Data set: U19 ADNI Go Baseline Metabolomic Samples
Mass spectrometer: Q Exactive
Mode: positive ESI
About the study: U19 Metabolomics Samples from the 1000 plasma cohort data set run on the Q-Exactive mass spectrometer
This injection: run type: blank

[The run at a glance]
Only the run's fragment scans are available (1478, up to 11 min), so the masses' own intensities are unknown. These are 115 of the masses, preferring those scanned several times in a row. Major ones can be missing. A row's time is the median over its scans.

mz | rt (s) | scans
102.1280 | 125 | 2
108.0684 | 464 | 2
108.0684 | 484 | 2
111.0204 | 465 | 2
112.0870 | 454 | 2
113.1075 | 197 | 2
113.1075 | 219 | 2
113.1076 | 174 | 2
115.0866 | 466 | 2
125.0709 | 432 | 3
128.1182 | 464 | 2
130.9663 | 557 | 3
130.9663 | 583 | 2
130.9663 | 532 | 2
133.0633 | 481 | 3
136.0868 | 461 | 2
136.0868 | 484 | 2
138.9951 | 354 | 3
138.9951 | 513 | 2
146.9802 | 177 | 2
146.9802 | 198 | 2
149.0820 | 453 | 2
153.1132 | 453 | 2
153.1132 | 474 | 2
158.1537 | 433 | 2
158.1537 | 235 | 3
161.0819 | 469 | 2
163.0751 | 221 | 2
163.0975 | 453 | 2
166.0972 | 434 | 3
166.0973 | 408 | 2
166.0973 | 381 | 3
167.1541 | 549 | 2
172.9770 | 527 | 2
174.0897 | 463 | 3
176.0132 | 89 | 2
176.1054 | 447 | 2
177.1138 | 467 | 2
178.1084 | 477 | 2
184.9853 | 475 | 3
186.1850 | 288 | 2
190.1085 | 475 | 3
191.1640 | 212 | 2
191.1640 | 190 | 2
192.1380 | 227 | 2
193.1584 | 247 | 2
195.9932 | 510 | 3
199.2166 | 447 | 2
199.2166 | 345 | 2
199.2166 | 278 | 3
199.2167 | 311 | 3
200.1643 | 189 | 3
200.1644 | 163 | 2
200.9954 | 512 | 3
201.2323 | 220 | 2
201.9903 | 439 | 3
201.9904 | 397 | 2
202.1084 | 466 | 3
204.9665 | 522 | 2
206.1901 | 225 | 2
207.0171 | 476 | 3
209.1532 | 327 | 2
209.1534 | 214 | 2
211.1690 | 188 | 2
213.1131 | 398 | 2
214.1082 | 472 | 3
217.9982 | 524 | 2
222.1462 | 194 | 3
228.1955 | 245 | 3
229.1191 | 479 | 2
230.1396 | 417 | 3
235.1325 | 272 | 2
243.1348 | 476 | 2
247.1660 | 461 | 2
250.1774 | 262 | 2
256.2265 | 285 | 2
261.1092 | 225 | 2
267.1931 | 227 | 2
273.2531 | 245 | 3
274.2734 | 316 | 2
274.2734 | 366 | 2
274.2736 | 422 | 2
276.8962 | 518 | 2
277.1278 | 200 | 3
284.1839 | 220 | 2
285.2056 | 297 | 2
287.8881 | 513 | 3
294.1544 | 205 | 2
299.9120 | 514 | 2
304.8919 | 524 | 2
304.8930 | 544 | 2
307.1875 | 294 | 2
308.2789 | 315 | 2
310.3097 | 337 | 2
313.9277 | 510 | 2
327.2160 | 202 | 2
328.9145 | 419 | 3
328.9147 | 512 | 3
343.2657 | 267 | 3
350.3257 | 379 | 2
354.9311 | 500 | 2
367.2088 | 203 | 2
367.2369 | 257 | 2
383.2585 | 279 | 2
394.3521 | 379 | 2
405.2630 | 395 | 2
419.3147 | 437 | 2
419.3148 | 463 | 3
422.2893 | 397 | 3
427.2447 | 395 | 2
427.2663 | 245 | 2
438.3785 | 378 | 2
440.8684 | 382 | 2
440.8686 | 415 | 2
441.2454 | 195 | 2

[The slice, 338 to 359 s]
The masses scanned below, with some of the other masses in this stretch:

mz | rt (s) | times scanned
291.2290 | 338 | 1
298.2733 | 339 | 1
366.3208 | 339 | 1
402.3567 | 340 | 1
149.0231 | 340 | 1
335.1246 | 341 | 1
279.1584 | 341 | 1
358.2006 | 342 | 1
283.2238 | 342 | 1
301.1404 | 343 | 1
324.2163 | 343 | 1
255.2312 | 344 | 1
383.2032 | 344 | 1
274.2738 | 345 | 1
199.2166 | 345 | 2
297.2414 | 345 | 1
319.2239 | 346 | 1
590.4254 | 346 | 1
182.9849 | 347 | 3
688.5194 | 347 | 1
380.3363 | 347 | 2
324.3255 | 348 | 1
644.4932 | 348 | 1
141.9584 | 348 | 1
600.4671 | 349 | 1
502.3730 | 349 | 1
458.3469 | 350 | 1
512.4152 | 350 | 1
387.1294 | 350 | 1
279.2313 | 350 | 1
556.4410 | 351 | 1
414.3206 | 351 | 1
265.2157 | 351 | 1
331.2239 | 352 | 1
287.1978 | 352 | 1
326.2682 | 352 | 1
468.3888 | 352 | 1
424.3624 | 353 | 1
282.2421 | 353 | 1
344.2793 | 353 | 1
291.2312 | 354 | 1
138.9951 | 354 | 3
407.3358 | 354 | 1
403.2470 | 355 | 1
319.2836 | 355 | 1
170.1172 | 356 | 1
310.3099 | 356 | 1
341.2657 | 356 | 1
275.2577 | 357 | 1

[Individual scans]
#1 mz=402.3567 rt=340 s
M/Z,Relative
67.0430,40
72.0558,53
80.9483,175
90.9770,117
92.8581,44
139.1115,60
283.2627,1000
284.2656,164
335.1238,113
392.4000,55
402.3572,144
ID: Small ions: 139.1115 C9H15O+, 72.0558 C2H6N3+. Formula candidates: C23H48NO4+ 0.35. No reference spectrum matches.

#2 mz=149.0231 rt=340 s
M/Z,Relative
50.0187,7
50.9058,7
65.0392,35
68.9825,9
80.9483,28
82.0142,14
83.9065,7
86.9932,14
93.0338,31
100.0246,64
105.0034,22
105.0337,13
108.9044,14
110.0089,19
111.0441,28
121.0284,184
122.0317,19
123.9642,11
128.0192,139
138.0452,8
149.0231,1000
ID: Composition C8H5O3+; not identified further. Possibly formed in the source.

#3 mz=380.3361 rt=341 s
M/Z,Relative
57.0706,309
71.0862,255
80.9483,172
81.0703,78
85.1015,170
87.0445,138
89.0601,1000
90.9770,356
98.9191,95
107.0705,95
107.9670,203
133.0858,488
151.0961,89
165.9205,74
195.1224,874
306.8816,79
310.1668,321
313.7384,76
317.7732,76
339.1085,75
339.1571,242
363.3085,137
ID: Likely 3,6,9,12-Tetraoxatetracosan-1-ol, CCCCCCCCCCCCOCCOCCOCCOCCO or a close isomer (C20H42O5, [M+NH4]+). Class: Organooxygen compounds.
Peak formulas, by exact mass: 57.0706 C4H9+ | 71.0862 C5H11+ | 81.0703 C6H9+ | 85.1015 C6H13+ | 87.0445 C4H7O2+ | 107.0705 C4H11O3+ | 151.0961 C6H15O4+ | 195.1224 C8H19O5+

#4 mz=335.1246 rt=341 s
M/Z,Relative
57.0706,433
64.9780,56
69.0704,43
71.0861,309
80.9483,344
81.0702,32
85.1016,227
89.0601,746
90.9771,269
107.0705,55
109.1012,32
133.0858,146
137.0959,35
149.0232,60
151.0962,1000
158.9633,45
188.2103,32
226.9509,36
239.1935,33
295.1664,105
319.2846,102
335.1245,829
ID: Composition C19H20NaO4+; not identified further. This ion alone may not settle the call.
Peak formulas, by exact mass: 57.0706 C4H9+ | 69.0704 C5H9+ | 71.0861 C5H11+ | 85.1016 C6H13+ | 107.0705 C4H11O3+ | 149.0232 C8H5O3+ | 335.1245 C19H20NaO4+ precursor

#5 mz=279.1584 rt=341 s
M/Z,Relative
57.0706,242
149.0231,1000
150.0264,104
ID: Tentatively Dibutyl phthalate, CCCCOC(=O)c1ccccc1C(=O)OCCCC or a related isomer (C16H22O4, [M+H]+). Class: Benzene and substituted derivatives.
Peak formulas, by exact mass: 57.0706 C4H9+ | 149.0231 C8H5O3+

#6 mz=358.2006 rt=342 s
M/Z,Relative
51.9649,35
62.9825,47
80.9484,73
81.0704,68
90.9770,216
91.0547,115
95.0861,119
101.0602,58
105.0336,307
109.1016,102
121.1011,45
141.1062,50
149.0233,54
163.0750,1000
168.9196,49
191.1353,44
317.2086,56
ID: Composition C21H28NO4+; not identified further.
Peak formulas, by exact mass: 81.0704 C6H9+ | 91.0547 C7H7+ | 95.0861 C7H11+ | 101.0602 C5H9O2+ | 105.0336 C7H5O+ | 109.1016 C8H13+ | 121.1011 C9H13+ | 149.0233 C8H5O3+ | 163.0750 C10H11O2+

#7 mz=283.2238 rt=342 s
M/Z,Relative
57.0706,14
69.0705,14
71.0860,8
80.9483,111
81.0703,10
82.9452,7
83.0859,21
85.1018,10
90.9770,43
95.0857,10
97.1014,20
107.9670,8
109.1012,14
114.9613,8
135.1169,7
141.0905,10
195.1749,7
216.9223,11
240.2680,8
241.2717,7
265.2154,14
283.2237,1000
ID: Tentative composition C15H32NaO3+. This ion alone may not settle the call.

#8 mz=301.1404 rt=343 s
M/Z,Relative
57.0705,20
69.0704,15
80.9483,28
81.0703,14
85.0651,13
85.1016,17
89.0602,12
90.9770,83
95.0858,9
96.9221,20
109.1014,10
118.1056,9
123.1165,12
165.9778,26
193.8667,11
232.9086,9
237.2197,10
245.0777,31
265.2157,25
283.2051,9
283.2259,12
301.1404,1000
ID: Comes out with scan 5, and together they fit one molecule, C16H22O4, as [M+H]+ there and [M+Na]+ here. So this ion is probably C16H22NaO4+.

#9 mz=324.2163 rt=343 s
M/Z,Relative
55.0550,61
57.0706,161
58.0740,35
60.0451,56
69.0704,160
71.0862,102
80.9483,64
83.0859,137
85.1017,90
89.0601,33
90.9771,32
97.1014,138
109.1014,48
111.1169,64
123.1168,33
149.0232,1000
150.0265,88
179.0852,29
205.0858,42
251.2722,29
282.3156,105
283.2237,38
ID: C18H30NO4+; most likely C18H26O4 as [M+NH4]+. No structure assigned. Class: Benzene and substituted derivatives. A better scan would help confirm this.
Peak formulas, by exact mass: 55.0550 C4H7+ | 57.0706 C4H9+ | 69.0704 C5H9+ | 71.0862 C5H11+ | 83.0859 C6H11+ | 85.1017 C6H13+ | 97.1014 C7H13+ | 109.1014 C8H13+ | 111.1169 C8H15+ | 149.0232 C8H5O3+
Ranked candidates for C18H26O4 [M+NH4]+: Dipentyl phthalate, CCCCCOC(=O)c1ccccc1C(=O)OCCCCC (0.13) | Monoisodecyl phthalate, CC(C)CCCCCCCOC(=O)c1ccccc1C(=O)O (0.03) | something else (0.84)

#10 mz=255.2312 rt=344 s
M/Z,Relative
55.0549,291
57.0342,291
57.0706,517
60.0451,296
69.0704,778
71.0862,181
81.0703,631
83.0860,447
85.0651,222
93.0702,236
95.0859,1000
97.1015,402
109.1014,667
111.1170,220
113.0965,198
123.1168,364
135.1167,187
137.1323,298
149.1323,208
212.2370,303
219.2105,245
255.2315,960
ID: C16H31O2+; most likely C16H30O2 as [M+H]+. No structure assigned.
Peak formulas, by exact mass: 55.0549 C4H7+ | 57.0342 C3H5O+ | 57.0706 C4H9+ | 69.0704 C5H9+ | 71.0862 C5H11+ | 81.0703 C6H9+ | 83.0860 C6H11+ | 85.0651 C5H9O+ | 93.0702 C7H9+ | 95.0859 C7H11+ | 97.1015 C7H13+ | 109.1014 C8H13+ | 111.1170 C8H15+ | 113.0965 C7H13O+ | 123.1168 C9H15+ | 135.1167 C10H15+ | 137.1323 C10H17+ | 219.2105 C16H27+ (2 H2O lost) | 255.2315 C16H31O2+ precursor

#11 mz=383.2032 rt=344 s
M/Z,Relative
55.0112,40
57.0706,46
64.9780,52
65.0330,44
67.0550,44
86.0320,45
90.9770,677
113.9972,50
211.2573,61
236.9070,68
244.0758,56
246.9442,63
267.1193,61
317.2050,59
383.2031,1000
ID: Tentative composition C18H32NaO7+. This ion alone may not settle the call.

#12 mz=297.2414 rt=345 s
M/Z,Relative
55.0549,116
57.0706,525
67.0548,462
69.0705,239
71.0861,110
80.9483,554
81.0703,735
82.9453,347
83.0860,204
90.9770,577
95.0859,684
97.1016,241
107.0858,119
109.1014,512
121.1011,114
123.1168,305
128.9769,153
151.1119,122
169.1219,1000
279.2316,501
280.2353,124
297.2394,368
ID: Composition C18H33O3+; not identified further.
Peak formulas, by exact mass: 55.0549 C4H7+ | 57.0706 C4H9+ | 67.0548 C5H7+ | 69.0705 C5H9+ | 71.0861 C5H11+ | 81.0703 C6H9+ | 83.0860 C6H11+ | 95.0859 C7H11+ | 97.1016 C7H13+ | 107.0858 C8H11+ | 109.1014 C8H13+ | 121.1011 C9H13+ | 123.1168 C9H15+ | 151.1119 C10H15O+ | 169.1219 C10H17O2+ | 279.2316 C18H31O2+ (H2O lost) | 297.2394 C18H33O3+ precursor

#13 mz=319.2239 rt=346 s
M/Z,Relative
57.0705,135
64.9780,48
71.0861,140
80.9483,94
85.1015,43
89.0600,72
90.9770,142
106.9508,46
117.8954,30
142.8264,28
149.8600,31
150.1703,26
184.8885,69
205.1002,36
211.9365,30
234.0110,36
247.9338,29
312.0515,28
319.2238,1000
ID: Composition C18H32NaO3+; not identified further. This ion alone may not settle the call.

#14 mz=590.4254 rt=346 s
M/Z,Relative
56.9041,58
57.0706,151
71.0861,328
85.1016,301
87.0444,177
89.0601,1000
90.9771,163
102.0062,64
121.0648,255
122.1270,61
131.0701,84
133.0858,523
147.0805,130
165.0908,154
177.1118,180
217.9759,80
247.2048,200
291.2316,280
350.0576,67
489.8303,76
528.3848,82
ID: Tentatively CCCCCCCCCc1ccc(OCCOCCOCCOCCOCCOCCOCCOCCO)cc1 or a related isomer (C31H56O9, [M+NH4]+). Class: Phenol ethers.
Peak formulas, by exact mass: 57.0706 C4H9+ | 71.0861 C5H11+ | 85.1016 C6H13+ | 87.0444 C4H7O2+ | 121.0648 C8H9O+ | 131.0701 C6H11O3+ | 147.0805 C10H11O+ | 165.0908 C10H13O2+ | 291.2316 C19H31O2+
Ranked candidates for C31H56O9 [M+NH4]+: CCCCCCCCCc1ccc(OCCOCCOCCOCCOCCOCCOCCOCCO)cc1 (0.42) | CCCCCCC(C)(C)c1ccc(OCCOCCOCCOCCOCCOCCOCCOCCO)cc1 (0.07) | CCC(C)CCC(CC)c1ccc(OCCOCCOCCOCCOCCOCCOCCOCCO)cc1 (0.03) | something else (0.48)

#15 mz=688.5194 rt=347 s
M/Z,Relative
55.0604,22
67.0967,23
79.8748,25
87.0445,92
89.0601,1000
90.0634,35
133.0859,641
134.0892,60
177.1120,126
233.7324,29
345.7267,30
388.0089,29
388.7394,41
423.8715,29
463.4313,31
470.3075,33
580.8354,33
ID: C34H74NO12+; most likely C34H70O12 as [M+NH4]+. No structure assigned. Class: Organooxygen compounds.
Peak formulas, by exact mass: 87.0445 C4H7O2+ | 89.0601 C4H9O2+ | 133.0859 C6H13O3+ | 177.1120 C8H17O4+
Ranked candidates for C34H70O12 [M+NH4]+: CCCCCCCCCCCCOCCOCCOCCOCCOCCOCCOCCOCCOCCOCCOCCO (0.36) | CCCCCCCCCCC(C)OCCOCCOCCOCCOCCOCCOCCOCCOCCOCCOCCO (in silico) (0.04) | something else (0.60)

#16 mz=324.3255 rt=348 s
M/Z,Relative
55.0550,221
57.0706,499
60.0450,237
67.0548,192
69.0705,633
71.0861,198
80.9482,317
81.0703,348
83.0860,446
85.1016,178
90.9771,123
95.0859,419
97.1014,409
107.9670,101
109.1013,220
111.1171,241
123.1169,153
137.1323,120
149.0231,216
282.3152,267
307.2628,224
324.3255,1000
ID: Composition C21H42NO+; not identified further.
Peak formulas, by exact mass: 55.0550 C4H7+ | 57.0706 C4H9+ | 60.0450 C2H6NO+ | 67.0548 C5H7+ | 69.0705 C5H9+ | 71.0861 C5H11+ | 81.0703 C6H9+ | 83.0860 C6H11+ | 85.1016 C6H13+ | 95.0859 C7H11+ | 97.1014 C7H13+ | 109.1013 C8H13+ | 111.1171 C8H15+ | 123.1169 C9H15+ | 137.1323 C10H17+ | 282.3152 C19H40N+ (C2H2O lost) | 324.3255 C21H42NO+ precursor

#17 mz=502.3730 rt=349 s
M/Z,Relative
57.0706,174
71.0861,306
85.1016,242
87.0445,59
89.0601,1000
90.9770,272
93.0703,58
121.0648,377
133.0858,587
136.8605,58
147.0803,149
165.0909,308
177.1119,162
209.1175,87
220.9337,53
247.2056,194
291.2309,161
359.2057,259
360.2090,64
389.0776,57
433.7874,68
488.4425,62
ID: C27H52NO7+; most likely C27H48O7 as [M+NH4]+. No structure assigned. Class: Benzene and substituted derivatives.
Peak formulas, by exact mass: 57.0706 C4H9+ | 71.0861 C5H11+ | 85.1016 C6H13+ | 87.0445 C4H7O2+ | 93.0703 C7H9+ | 121.0648 C8H9O+ | 147.0803 C10H11O+ | 165.0909 C10H13O2+ | 209.1175 C12H17O3+ | 247.2056 C17H27O+
Ranked candidates for C27H48O7 [M+NH4]+: CCCCCCC(C)(C)c1ccc(OCCOCCOCCOCCOCCOCCO)cc1 (0.21) | CCCCCCCCCc1ccc(OCCOCCOCCOCCOCCOCCO)cc1 (0.14) | something else (0.65)

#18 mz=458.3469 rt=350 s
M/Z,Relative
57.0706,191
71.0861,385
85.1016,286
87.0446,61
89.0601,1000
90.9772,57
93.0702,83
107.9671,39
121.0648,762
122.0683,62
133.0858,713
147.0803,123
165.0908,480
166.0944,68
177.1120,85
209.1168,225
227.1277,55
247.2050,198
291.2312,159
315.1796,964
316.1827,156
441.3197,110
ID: C25H48NO6+; most likely C25H44O6 as [M+NH4]+. No structure assigned. Class: Benzene and substituted derivatives.
Peak formulas, by exact mass: 57.0706 C4H9+ | 71.0861 C5H11+ | 85.1016 C6H13+ | 87.0446 C4H7O2+ | 93.0702 C7H9+ | 121.0648 C8H9O+ | 147.0803 C10H11O+ | 165.0908 C10H13O2+ | 209.1168 C12H17O3+ | 227.1277 C12H19O4+ | 315.1796 C16H27O6+
Ranked candidates for C25H44O6 [M+NH4]+: CCCCCCC(C)(C)c1ccc(OCCOCCOCCOCCOCCO)cc1 (0.28) | CCCCCCCCCc1ccc(OCCOCCOCCOCCOCCO)cc1 (0.14) | something else (0.58)

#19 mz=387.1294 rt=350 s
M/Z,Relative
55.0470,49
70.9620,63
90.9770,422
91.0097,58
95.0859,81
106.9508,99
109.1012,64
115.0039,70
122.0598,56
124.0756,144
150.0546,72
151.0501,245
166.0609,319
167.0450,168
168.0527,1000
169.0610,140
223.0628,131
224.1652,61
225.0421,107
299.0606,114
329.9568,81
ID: Tentatively COc1ccc(N=NC(C(C)=O)C(=O)Nc2ccccc2OC)c([N+](=O)[O-])c1 or a related isomer (C18H18N4O6, [M+H]+).
Peak formulas, by exact mass: 95.0859 C7H11+ | 109.1012 C8H13+ | 122.0598 C7H8NO+ | 124.0756 C7H10NO+ | 150.0546 C8H8NO2+ | 151.0501 C7H7N2O2+ | 166.0609 C7H8N3O2+ | 167.0450 C7H7N2O3+ | 168.0527 C7H8N2O3+• | 169.0610 C7H9N2O3+ | 225.0421 C13H7NO3+•
Ranked candidates for C18H18N4O6 [M+H]+: COc1ccc(N=NC(C(C)=O)C(=O)Nc2ccccc2OC)c([N+](=O)[O-])c1 (0.33) | COc1cc([N+](=O)[O-])ccc1N=NC(C(C)=O)C(=O)Nc1ccccc1OC (0.23) | something else (0.44)

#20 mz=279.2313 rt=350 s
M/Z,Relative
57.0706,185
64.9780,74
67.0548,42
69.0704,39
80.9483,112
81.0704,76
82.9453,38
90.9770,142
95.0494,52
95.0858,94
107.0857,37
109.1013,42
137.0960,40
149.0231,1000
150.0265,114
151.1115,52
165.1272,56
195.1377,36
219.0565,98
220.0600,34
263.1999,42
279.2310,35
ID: Composition C18H31O2+; not identified further. Much of the strong signal is not assigned to this ion.

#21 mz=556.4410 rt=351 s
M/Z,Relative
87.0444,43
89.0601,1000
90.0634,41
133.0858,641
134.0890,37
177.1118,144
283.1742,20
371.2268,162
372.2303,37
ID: Likely Octaethylene glycol monododecyl ether, CCCCCCCCCCCCOCCOCCOCCOCCOCCOCCOCCOCCO or a close isomer (C28H58O9, [M+NH4]+). Class: Organooxygen compounds.
Peak formulas, by exact mass: 87.0444 C4H7O2+ | 89.0601 C4H9O2+ | 133.0858 C6H13O3+ | 177.1118 C8H17O4+

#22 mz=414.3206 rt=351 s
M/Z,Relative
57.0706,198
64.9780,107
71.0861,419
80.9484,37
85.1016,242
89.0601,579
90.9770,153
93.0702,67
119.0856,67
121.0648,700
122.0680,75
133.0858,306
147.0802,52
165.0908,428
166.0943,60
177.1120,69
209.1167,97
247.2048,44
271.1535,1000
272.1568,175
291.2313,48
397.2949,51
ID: Tentatively nonoxynol 4, CCCCCCCCCc1ccc(OCCOCCOCCOCCO)cc1 or a related isomer (C23H40O5, [M+NH4]+).
Peak formulas, by exact mass: 57.0706 C4H9+ | 71.0861 C5H11+ | 85.1016 C6H13+ | 93.0702 C7H9+ | 119.0856 C9H11+ | 121.0648 C8H9O+ | 147.0802 C10H11O+ | 165.0908 C10H13O2+ | 209.1167 C12H17O3+ | 271.1535 C14H23O5+ | 397.2949 C23H41O5+ (NH3 lost)

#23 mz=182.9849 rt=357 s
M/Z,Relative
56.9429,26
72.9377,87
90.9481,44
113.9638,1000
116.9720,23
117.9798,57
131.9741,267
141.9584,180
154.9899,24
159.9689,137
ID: Likely inorganic or metal-containing ion.

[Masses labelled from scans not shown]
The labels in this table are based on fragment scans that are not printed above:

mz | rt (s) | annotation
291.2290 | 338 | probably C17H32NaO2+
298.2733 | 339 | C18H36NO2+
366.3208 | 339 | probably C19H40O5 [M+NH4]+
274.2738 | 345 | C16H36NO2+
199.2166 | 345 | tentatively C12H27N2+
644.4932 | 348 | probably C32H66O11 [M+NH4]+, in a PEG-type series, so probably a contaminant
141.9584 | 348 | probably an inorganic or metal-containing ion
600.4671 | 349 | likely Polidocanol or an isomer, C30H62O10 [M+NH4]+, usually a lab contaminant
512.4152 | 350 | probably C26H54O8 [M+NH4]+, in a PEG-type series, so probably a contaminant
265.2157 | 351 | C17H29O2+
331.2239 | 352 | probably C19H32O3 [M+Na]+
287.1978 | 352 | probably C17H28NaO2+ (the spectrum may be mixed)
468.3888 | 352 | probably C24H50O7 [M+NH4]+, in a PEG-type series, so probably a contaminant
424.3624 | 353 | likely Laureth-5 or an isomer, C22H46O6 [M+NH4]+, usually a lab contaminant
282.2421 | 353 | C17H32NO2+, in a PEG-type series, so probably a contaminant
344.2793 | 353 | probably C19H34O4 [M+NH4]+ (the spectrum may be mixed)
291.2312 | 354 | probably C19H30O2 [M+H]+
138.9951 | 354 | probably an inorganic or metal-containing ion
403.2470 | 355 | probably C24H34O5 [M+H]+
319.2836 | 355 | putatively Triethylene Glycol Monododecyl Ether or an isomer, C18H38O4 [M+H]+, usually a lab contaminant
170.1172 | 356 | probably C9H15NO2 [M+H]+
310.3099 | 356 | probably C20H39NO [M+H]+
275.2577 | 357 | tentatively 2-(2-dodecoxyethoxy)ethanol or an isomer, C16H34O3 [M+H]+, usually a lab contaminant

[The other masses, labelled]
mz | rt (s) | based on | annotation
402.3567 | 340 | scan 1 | unknown
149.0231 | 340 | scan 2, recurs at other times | probably C8H5O3+ (perhaps background, or a peak's tail)
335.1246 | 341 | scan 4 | probably C19H20NaO4+
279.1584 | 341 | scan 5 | tentatively Dibutyl phthalate or an isomer, C16H22O4 [M+H]+, usually a lab contaminant
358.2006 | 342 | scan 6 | C21H28NO4+
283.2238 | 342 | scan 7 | tentatively C15H32NaO3+
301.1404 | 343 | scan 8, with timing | probably [M+Na]+ of the molecule that gives 279.1584 (tentatively Dibutyl phthalate or an isomer), usually a lab contaminant
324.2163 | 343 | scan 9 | probably C18H26O4 [M+NH4]+
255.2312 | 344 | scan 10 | probably C16H30O2 [M+H]+
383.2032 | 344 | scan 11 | tentatively C18H32NaO7+
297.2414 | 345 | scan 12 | C18H33O3+
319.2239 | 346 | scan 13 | probably C18H32NaO3+
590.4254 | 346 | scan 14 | tentatively CCCCCCCCCc1ccc(OCCOCCOCCOCCOCCOCCOCCOCCO)cc1 or an isomer, C31H56O9 [M+NH4]+, usually a lab contaminant
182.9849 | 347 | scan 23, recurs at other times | probably an inorganic or metal-containing ion (perhaps background, or a peak's tail)
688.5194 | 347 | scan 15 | probably C34H70O12 [M+NH4]+, in a PEG-type series, so probably a contaminant
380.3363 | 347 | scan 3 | likely 3,6,9,12-Tetraoxatetracosan-1-ol or an isomer, C20H42O5 [M+NH4]+, usually a lab contaminant
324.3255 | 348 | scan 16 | C21H42NO+
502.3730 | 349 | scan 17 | probably C27H48O7 [M+NH4]+, in a PEG-type series, so probably a contaminant
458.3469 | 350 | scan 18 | probably C25H44O6 [M+NH4]+, in a PEG-type series, so probably a contaminant
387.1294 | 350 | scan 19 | tentatively COc1ccc(N=NC(C(C)=O)C(=O)Nc2ccccc2OC)c([N+](=O)[O-])c1 or an isomer, C18H18N4O6 [M+H]+, usually a lab contaminant
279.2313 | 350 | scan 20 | probably C18H31O2+ (the spectrum may be mixed)
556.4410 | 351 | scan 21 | likely Octaethylene glycol monododecyl ether or an isomer, C28H58O9 [M+NH4]+, usually a lab contaminant
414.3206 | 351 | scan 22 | tentatively nonoxynol 4 or an isomer, C23H40O5 [M+NH4]+, usually a lab contaminant
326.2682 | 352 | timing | probably [M+NH4]+ of the molecule that gives 331.2239 (C19H32O3)
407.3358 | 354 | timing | probably [M+H]+ of the molecule that gives 424.3624 (likely Laureth-5 or an isomer), usually a lab contaminant
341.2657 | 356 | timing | probably [M+Na]+ of the molecule that gives 319.2836 (putatively Triethylene Glycol Monododecyl Ether or an isomer), usually a lab contaminant

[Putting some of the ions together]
- At 341 s, 2 masses probably come from one molecule, tentatively Dibutyl phthalate or an isomer (C16H22O4), usually a lab contaminant: 279.1584 [M+H]+ and 301.1404 [M+Na]+.
- At 352 s, 2 masses probably come from one molecule, C19H32O3: 331.2239 [M+Na]+ and 326.2682 [M+NH4]+.
- At 353 s, 2 masses probably come from one molecule, likely Laureth-5 or an isomer (C22H46O6), usually a lab contaminant: 424.3624 [M+NH4]+ and 407.3358 [M+H]+.
- At 355 s, 2 masses probably come from one molecule, putatively Triethylene Glycol Monododecyl Ether or an isomer (C18H38O4), usually a lab contaminant: 319.2836 [M+H]+ and 341.2657 [M+Na]+.